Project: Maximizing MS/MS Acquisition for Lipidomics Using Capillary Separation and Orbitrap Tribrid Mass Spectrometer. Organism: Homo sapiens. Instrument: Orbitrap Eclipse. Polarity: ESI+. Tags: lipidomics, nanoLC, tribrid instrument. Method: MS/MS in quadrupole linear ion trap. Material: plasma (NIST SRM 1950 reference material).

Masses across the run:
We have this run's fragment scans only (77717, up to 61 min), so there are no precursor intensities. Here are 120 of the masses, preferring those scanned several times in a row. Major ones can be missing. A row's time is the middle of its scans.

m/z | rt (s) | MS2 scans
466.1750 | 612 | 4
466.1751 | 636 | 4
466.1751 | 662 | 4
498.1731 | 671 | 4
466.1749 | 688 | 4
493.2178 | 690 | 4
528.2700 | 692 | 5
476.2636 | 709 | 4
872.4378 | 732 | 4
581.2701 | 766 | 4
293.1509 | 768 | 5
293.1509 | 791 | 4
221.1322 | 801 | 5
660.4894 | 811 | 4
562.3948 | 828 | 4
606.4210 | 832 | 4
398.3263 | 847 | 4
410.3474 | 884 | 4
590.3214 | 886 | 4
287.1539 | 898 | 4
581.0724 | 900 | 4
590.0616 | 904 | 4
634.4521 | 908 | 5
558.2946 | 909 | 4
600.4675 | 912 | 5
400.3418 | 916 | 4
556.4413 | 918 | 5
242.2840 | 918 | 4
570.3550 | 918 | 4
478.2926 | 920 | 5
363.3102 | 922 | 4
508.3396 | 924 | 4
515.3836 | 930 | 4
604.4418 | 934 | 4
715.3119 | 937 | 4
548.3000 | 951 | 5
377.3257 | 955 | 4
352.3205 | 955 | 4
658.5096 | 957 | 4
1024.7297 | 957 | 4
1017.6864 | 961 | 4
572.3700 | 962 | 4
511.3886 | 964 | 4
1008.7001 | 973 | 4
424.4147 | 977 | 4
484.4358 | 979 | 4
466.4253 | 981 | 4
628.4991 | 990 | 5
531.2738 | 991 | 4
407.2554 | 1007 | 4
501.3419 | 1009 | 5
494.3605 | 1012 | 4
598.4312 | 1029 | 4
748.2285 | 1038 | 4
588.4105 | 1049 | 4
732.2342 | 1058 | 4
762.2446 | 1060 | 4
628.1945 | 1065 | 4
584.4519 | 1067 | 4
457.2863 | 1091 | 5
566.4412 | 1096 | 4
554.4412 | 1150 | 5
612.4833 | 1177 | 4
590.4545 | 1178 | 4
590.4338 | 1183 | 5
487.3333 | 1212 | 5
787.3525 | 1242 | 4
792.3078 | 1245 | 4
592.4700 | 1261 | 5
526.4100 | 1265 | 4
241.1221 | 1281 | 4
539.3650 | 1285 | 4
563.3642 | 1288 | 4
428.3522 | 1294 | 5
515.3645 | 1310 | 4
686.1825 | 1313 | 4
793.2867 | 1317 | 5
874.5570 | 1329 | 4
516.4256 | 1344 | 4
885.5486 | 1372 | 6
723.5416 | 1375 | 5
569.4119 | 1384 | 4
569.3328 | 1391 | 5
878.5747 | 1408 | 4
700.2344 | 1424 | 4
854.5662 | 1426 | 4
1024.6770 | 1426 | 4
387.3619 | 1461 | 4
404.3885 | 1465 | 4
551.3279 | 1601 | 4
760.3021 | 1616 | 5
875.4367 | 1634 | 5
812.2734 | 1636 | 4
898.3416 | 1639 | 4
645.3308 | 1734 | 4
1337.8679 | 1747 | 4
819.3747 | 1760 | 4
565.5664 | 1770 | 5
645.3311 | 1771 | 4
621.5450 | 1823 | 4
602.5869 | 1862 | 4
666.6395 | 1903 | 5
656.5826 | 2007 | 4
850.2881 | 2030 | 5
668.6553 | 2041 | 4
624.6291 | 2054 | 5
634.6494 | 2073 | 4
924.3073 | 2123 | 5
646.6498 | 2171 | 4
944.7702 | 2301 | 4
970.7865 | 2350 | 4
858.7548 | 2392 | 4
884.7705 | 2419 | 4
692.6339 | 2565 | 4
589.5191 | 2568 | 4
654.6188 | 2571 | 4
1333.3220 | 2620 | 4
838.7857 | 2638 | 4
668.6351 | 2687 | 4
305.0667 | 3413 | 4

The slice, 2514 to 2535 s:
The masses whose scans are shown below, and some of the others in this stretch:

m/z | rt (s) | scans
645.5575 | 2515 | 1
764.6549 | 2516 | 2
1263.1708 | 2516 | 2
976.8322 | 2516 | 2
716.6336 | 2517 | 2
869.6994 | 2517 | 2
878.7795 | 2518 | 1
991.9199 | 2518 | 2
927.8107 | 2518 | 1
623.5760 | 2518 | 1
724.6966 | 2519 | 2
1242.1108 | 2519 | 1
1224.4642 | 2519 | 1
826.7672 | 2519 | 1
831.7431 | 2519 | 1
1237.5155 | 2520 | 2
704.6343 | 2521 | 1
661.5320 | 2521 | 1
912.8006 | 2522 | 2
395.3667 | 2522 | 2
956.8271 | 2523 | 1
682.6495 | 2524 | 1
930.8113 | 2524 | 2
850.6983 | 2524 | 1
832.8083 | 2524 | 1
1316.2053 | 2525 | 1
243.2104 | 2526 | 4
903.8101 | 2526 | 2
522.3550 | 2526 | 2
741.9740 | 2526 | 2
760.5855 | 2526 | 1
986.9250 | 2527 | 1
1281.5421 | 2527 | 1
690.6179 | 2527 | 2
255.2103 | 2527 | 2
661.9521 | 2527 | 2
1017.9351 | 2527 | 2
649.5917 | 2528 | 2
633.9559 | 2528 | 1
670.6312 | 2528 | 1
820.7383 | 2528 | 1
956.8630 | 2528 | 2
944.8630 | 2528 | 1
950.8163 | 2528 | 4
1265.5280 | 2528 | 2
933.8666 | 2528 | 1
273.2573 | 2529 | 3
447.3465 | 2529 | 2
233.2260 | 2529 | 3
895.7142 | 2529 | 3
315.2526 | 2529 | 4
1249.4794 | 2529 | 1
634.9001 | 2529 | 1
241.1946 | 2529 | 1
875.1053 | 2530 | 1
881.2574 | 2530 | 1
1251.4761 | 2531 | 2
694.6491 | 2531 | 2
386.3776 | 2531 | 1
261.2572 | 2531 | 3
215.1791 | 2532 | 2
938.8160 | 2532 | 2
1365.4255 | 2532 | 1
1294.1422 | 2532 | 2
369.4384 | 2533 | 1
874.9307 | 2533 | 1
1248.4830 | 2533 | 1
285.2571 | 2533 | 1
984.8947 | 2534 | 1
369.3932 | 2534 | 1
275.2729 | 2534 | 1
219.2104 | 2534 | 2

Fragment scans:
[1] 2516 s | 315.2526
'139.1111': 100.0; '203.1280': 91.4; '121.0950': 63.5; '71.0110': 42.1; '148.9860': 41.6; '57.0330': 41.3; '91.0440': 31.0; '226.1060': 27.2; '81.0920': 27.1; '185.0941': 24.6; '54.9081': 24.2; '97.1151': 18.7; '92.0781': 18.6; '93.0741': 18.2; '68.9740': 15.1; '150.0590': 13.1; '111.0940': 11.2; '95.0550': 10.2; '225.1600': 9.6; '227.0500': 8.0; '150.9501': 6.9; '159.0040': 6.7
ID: Ion formula C18H35O4+; adduct and structure open. Much of the strong signal is not assigned to this ion.

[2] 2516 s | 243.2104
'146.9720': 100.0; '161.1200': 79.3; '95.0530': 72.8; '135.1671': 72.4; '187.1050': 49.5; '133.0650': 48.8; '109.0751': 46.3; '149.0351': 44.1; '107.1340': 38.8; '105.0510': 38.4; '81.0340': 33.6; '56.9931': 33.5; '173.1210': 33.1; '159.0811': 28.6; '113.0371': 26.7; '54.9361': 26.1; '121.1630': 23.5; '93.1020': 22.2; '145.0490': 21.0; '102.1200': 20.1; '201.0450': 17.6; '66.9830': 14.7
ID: Unknown.

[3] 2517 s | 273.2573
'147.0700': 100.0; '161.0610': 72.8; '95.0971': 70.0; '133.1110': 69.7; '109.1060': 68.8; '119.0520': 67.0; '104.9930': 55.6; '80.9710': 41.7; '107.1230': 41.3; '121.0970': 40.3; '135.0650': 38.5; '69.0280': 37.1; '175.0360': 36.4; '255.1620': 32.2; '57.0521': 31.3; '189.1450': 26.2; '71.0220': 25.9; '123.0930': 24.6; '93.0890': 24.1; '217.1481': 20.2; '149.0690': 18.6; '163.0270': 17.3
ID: No confident match or formula.

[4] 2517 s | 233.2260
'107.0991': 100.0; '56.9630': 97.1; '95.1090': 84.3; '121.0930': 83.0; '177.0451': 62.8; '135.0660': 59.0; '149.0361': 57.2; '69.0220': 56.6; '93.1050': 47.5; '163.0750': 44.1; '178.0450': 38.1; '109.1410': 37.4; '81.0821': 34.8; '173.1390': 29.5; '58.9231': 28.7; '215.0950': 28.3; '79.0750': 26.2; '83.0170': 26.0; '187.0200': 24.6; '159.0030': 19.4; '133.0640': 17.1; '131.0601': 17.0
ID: Unassigned.

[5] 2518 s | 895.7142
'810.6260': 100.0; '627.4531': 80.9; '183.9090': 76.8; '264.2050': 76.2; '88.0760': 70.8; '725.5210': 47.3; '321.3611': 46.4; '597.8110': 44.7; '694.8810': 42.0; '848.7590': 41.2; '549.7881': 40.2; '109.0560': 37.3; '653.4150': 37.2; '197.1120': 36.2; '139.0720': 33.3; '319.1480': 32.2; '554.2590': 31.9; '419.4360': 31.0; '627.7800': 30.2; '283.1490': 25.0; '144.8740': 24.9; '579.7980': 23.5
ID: Unassigned.

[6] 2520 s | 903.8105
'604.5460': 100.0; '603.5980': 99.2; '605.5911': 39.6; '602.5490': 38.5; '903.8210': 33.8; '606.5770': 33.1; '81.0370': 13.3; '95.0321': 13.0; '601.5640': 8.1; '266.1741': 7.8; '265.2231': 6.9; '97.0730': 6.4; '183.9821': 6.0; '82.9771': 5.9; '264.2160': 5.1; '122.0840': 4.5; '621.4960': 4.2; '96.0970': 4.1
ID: Tentative composition C56H107N2O6+. This ion alone may not settle the call.

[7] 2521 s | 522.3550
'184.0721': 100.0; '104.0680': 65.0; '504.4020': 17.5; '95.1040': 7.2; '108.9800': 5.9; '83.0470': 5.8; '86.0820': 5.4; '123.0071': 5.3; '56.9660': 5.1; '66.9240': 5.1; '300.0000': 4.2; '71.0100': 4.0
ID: Tentative composition C26H53NO7P+. Estimated probability 0.88. Likely class: Glycerophospholipids.
Peaks:
  184.0721 = C5H15NO4P+

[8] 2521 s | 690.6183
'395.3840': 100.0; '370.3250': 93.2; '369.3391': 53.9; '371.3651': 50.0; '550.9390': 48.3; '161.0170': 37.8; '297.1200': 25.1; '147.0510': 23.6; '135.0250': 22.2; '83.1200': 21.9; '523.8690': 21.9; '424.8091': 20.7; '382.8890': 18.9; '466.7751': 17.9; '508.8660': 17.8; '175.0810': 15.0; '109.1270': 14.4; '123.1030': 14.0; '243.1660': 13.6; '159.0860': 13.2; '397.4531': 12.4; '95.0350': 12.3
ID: Tentative composition C47H80NO2+. Much of the strong signal is not assigned to this ion.

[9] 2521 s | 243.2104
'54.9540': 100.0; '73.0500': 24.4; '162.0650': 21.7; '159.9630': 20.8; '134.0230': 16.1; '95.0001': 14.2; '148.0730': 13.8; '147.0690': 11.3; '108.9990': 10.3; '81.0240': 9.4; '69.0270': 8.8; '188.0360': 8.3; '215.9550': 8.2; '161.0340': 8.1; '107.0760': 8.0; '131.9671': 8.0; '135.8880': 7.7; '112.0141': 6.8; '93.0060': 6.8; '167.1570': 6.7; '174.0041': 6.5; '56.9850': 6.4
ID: Tentative composition C18H27+. This scan alone may not settle the call. Much of the strong signal is not assigned to this ion.

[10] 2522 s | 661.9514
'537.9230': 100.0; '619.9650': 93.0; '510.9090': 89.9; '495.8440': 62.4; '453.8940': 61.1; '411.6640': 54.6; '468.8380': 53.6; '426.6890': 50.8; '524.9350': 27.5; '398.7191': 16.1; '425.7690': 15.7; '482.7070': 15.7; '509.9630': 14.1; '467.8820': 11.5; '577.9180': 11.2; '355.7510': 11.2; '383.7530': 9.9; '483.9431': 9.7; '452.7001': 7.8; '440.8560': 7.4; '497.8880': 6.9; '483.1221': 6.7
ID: Likely inorganic or metal-containing ion. Estimated probability 0.65.

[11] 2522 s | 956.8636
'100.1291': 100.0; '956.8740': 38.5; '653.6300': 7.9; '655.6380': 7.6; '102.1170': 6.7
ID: Tentative composition C61H114NO6+. Much of the strong signal is not assigned to this ion.

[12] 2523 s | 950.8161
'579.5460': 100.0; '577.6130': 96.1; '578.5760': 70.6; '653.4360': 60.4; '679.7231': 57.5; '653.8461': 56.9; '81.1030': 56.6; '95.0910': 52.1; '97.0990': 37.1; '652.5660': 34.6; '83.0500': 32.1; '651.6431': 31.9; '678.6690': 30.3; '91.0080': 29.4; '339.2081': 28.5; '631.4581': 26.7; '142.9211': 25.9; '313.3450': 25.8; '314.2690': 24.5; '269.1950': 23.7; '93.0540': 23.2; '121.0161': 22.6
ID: Ion formula C61H108NO6+; adduct and structure open.

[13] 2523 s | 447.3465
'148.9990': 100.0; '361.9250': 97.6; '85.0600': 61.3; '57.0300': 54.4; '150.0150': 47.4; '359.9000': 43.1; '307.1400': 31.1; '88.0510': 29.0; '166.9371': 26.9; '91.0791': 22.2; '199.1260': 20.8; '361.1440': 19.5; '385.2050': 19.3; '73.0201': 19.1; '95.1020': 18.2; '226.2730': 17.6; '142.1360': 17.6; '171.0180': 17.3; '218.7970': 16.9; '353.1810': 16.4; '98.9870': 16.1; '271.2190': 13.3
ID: Tentative composition C28H47O4+. Much of the strong signal is not assigned to this ion.

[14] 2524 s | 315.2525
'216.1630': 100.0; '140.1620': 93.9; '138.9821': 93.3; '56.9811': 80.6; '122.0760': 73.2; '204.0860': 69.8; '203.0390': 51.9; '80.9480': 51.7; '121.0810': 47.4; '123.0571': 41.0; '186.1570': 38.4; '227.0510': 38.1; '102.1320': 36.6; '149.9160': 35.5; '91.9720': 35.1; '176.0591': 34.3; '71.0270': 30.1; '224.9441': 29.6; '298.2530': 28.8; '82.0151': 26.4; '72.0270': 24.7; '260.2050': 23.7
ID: Tentative composition C18H35O4+. This scan alone may not settle the call. Much of the strong signal is not assigned to this ion.

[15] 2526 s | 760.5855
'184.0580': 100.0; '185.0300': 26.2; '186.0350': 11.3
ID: Tentative composition C42H83NO8P+. This scan alone may not settle the call.

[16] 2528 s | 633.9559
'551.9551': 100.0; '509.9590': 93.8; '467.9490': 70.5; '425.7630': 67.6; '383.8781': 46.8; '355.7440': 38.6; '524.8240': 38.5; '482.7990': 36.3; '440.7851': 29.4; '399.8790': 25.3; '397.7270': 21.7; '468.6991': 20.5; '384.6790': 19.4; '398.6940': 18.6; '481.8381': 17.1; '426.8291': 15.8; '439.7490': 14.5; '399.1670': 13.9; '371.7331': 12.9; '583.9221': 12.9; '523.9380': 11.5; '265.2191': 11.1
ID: Likely inorganic or metal-containing ion. Estimated probability 0.65.

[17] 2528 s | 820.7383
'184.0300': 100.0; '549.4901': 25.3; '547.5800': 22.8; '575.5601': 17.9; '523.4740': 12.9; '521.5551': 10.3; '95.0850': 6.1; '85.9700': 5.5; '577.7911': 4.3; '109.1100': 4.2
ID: Tentative composition C51H98NO6+.

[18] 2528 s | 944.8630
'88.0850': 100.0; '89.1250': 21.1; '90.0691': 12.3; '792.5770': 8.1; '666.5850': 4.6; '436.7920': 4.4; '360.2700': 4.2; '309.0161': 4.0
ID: Tentative composition C60H114NO6+. Much of the strong signal is not assigned to this ion.

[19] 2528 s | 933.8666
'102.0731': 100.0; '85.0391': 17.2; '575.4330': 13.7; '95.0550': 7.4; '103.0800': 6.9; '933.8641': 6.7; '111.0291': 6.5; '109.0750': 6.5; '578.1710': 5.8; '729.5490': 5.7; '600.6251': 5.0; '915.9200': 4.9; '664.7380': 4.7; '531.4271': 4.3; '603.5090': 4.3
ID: Tentative composition C59H114NO6+. The selected precursor is its M+1 isotope peak.

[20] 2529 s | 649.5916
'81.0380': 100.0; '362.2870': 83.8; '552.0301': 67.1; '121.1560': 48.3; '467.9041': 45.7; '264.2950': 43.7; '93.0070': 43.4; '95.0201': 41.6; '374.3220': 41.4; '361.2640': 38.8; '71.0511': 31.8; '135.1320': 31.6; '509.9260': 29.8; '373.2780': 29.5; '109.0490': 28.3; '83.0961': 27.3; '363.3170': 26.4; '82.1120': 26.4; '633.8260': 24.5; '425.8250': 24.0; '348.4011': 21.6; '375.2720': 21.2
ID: Ion formula C45H77O2+; adduct and structure open. This scan alone may not settle the call. Much of the strong signal is not assigned to this ion.

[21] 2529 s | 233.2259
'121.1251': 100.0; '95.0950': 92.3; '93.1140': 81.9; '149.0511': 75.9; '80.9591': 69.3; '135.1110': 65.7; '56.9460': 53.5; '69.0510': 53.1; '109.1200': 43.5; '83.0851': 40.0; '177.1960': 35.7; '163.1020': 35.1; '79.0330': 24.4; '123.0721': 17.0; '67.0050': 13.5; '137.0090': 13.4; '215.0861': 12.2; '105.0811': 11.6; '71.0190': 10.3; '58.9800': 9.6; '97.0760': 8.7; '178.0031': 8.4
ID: No annotation.

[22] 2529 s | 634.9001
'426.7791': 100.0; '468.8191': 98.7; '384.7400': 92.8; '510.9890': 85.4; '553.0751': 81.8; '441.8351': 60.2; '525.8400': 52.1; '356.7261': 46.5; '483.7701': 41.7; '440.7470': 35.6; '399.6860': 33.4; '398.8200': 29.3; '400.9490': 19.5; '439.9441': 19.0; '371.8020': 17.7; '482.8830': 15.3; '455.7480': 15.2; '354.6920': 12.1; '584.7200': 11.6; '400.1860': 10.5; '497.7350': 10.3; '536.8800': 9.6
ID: Likely inorganic or metal-containing ion. Estimated probability 0.65.

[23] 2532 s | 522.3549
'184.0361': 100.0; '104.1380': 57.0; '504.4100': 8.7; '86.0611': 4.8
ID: Tentative composition C26H53NO7P+. This scan alone may not settle the call. Estimated probability 0.86.
Peaks:
  184.0361 = C4H11NO5P+

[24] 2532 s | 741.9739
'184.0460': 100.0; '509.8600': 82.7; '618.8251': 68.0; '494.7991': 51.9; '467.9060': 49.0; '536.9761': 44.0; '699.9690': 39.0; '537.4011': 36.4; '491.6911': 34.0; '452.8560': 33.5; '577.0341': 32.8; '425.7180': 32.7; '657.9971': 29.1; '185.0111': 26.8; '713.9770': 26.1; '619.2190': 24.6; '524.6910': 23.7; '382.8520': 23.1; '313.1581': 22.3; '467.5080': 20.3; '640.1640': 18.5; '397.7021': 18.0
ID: Mass differences fit CO to 713.9770.

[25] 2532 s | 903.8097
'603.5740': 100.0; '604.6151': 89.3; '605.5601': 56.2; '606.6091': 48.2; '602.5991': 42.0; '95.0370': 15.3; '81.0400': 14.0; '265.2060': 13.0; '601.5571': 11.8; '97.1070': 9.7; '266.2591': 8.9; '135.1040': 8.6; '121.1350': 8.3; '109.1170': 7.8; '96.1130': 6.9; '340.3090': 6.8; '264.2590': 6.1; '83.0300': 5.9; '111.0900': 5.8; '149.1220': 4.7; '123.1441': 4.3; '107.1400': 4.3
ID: Tentative composition C56H107N2O6+. This ion alone may not settle the call. Estimated probability 0.51.
Peaks:
  95.0370 = C5H5NO+•
  605.5601 = C38H73N2O3+
  606.6091 = C44H78+•

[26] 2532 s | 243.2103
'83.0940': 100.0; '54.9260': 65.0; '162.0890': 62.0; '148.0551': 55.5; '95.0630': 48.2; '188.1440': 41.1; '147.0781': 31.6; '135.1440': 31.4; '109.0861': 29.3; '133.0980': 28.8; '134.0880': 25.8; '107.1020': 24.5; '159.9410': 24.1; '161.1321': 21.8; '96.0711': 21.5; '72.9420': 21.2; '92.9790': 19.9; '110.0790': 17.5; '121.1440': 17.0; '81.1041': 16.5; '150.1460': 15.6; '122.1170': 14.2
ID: Tentative composition C18H27+. This scan alone may not settle the call. Much of the strong signal is not assigned to this ion.

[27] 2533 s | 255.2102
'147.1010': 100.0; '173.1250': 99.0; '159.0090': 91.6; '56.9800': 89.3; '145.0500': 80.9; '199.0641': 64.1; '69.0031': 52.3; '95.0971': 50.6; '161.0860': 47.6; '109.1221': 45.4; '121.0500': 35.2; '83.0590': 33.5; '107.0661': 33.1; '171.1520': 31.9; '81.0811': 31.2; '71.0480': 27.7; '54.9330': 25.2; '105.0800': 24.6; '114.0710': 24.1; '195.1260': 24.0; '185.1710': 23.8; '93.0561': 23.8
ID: Unknown.

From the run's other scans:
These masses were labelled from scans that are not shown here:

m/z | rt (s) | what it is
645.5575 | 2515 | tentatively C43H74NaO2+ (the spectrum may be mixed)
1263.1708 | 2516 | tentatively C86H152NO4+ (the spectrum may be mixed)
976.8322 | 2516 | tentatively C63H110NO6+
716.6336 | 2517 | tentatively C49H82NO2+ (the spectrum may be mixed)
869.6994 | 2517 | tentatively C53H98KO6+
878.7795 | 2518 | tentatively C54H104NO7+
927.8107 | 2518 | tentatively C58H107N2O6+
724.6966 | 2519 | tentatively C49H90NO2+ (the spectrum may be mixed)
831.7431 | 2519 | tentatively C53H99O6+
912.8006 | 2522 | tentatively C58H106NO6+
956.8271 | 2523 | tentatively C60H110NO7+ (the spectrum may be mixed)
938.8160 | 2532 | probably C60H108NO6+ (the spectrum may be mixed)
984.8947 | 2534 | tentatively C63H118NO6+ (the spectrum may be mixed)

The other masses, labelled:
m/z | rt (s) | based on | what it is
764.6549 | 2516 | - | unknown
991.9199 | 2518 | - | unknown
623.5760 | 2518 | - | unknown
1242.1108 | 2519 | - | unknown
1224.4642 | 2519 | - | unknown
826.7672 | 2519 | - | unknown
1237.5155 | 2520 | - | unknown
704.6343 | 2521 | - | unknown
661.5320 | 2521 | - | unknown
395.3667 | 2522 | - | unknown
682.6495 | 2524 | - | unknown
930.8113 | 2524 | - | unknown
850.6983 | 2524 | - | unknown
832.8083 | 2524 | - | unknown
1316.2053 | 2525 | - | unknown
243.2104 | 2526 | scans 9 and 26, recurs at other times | tentatively C18H27+ (the spectrum may be mixed) (perhaps background, or a peak's tail)
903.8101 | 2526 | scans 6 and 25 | tentatively C56H107N2O6+
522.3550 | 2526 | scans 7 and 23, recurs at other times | tentatively C26H53NO7P+ (perhaps background, or a peak's tail)
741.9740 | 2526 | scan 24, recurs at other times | unknown (perhaps background, or a peak's tail)
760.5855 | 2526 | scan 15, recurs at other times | tentatively C42H83NO8P+ (perhaps background, or a peak's tail)
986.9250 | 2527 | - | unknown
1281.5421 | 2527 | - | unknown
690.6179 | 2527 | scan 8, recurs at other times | tentatively C47H80NO2+ (the spectrum may be mixed) (perhaps background, or a peak's tail)
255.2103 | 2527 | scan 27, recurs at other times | unknown (perhaps background, or a peak's tail)
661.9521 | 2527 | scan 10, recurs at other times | probably an inorganic or metal-containing ion (perhaps background, or a peak's tail)
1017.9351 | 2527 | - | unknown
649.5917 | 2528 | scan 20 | probably C45H77O2+ (the spectrum may be mixed)
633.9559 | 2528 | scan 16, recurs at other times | probably an inorganic or metal-containing ion (perhaps background, or a peak's tail)
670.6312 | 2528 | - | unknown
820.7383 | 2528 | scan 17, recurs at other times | tentatively C51H98NO6+ (perhaps background, or a peak's tail)
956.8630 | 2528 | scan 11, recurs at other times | tentatively C61H114NO6+ (the spectrum may be mixed) (perhaps background, or a peak's tail)
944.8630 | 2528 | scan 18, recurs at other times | tentatively C60H114NO6+ (the spectrum may be mixed) (perhaps background, or a peak's tail)
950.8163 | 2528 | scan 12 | probably C61H108NO6+
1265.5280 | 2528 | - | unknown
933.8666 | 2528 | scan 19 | perhaps an isotope peak of C59H114NO6+
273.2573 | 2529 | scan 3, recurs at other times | unknown (perhaps background, or a peak's tail)
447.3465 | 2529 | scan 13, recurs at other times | tentatively C28H47O4+ (the spectrum may be mixed) (perhaps background, or a peak's tail)
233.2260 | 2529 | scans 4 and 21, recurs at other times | unknown (perhaps background, or a peak's tail)
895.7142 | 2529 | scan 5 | unknown
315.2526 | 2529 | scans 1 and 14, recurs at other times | probably C18H35O4+ (the spectrum may be mixed) (perhaps background, or a peak's tail)
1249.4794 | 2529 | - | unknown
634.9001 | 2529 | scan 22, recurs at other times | probably an inorganic or metal-containing ion (perhaps background, or a peak's tail)
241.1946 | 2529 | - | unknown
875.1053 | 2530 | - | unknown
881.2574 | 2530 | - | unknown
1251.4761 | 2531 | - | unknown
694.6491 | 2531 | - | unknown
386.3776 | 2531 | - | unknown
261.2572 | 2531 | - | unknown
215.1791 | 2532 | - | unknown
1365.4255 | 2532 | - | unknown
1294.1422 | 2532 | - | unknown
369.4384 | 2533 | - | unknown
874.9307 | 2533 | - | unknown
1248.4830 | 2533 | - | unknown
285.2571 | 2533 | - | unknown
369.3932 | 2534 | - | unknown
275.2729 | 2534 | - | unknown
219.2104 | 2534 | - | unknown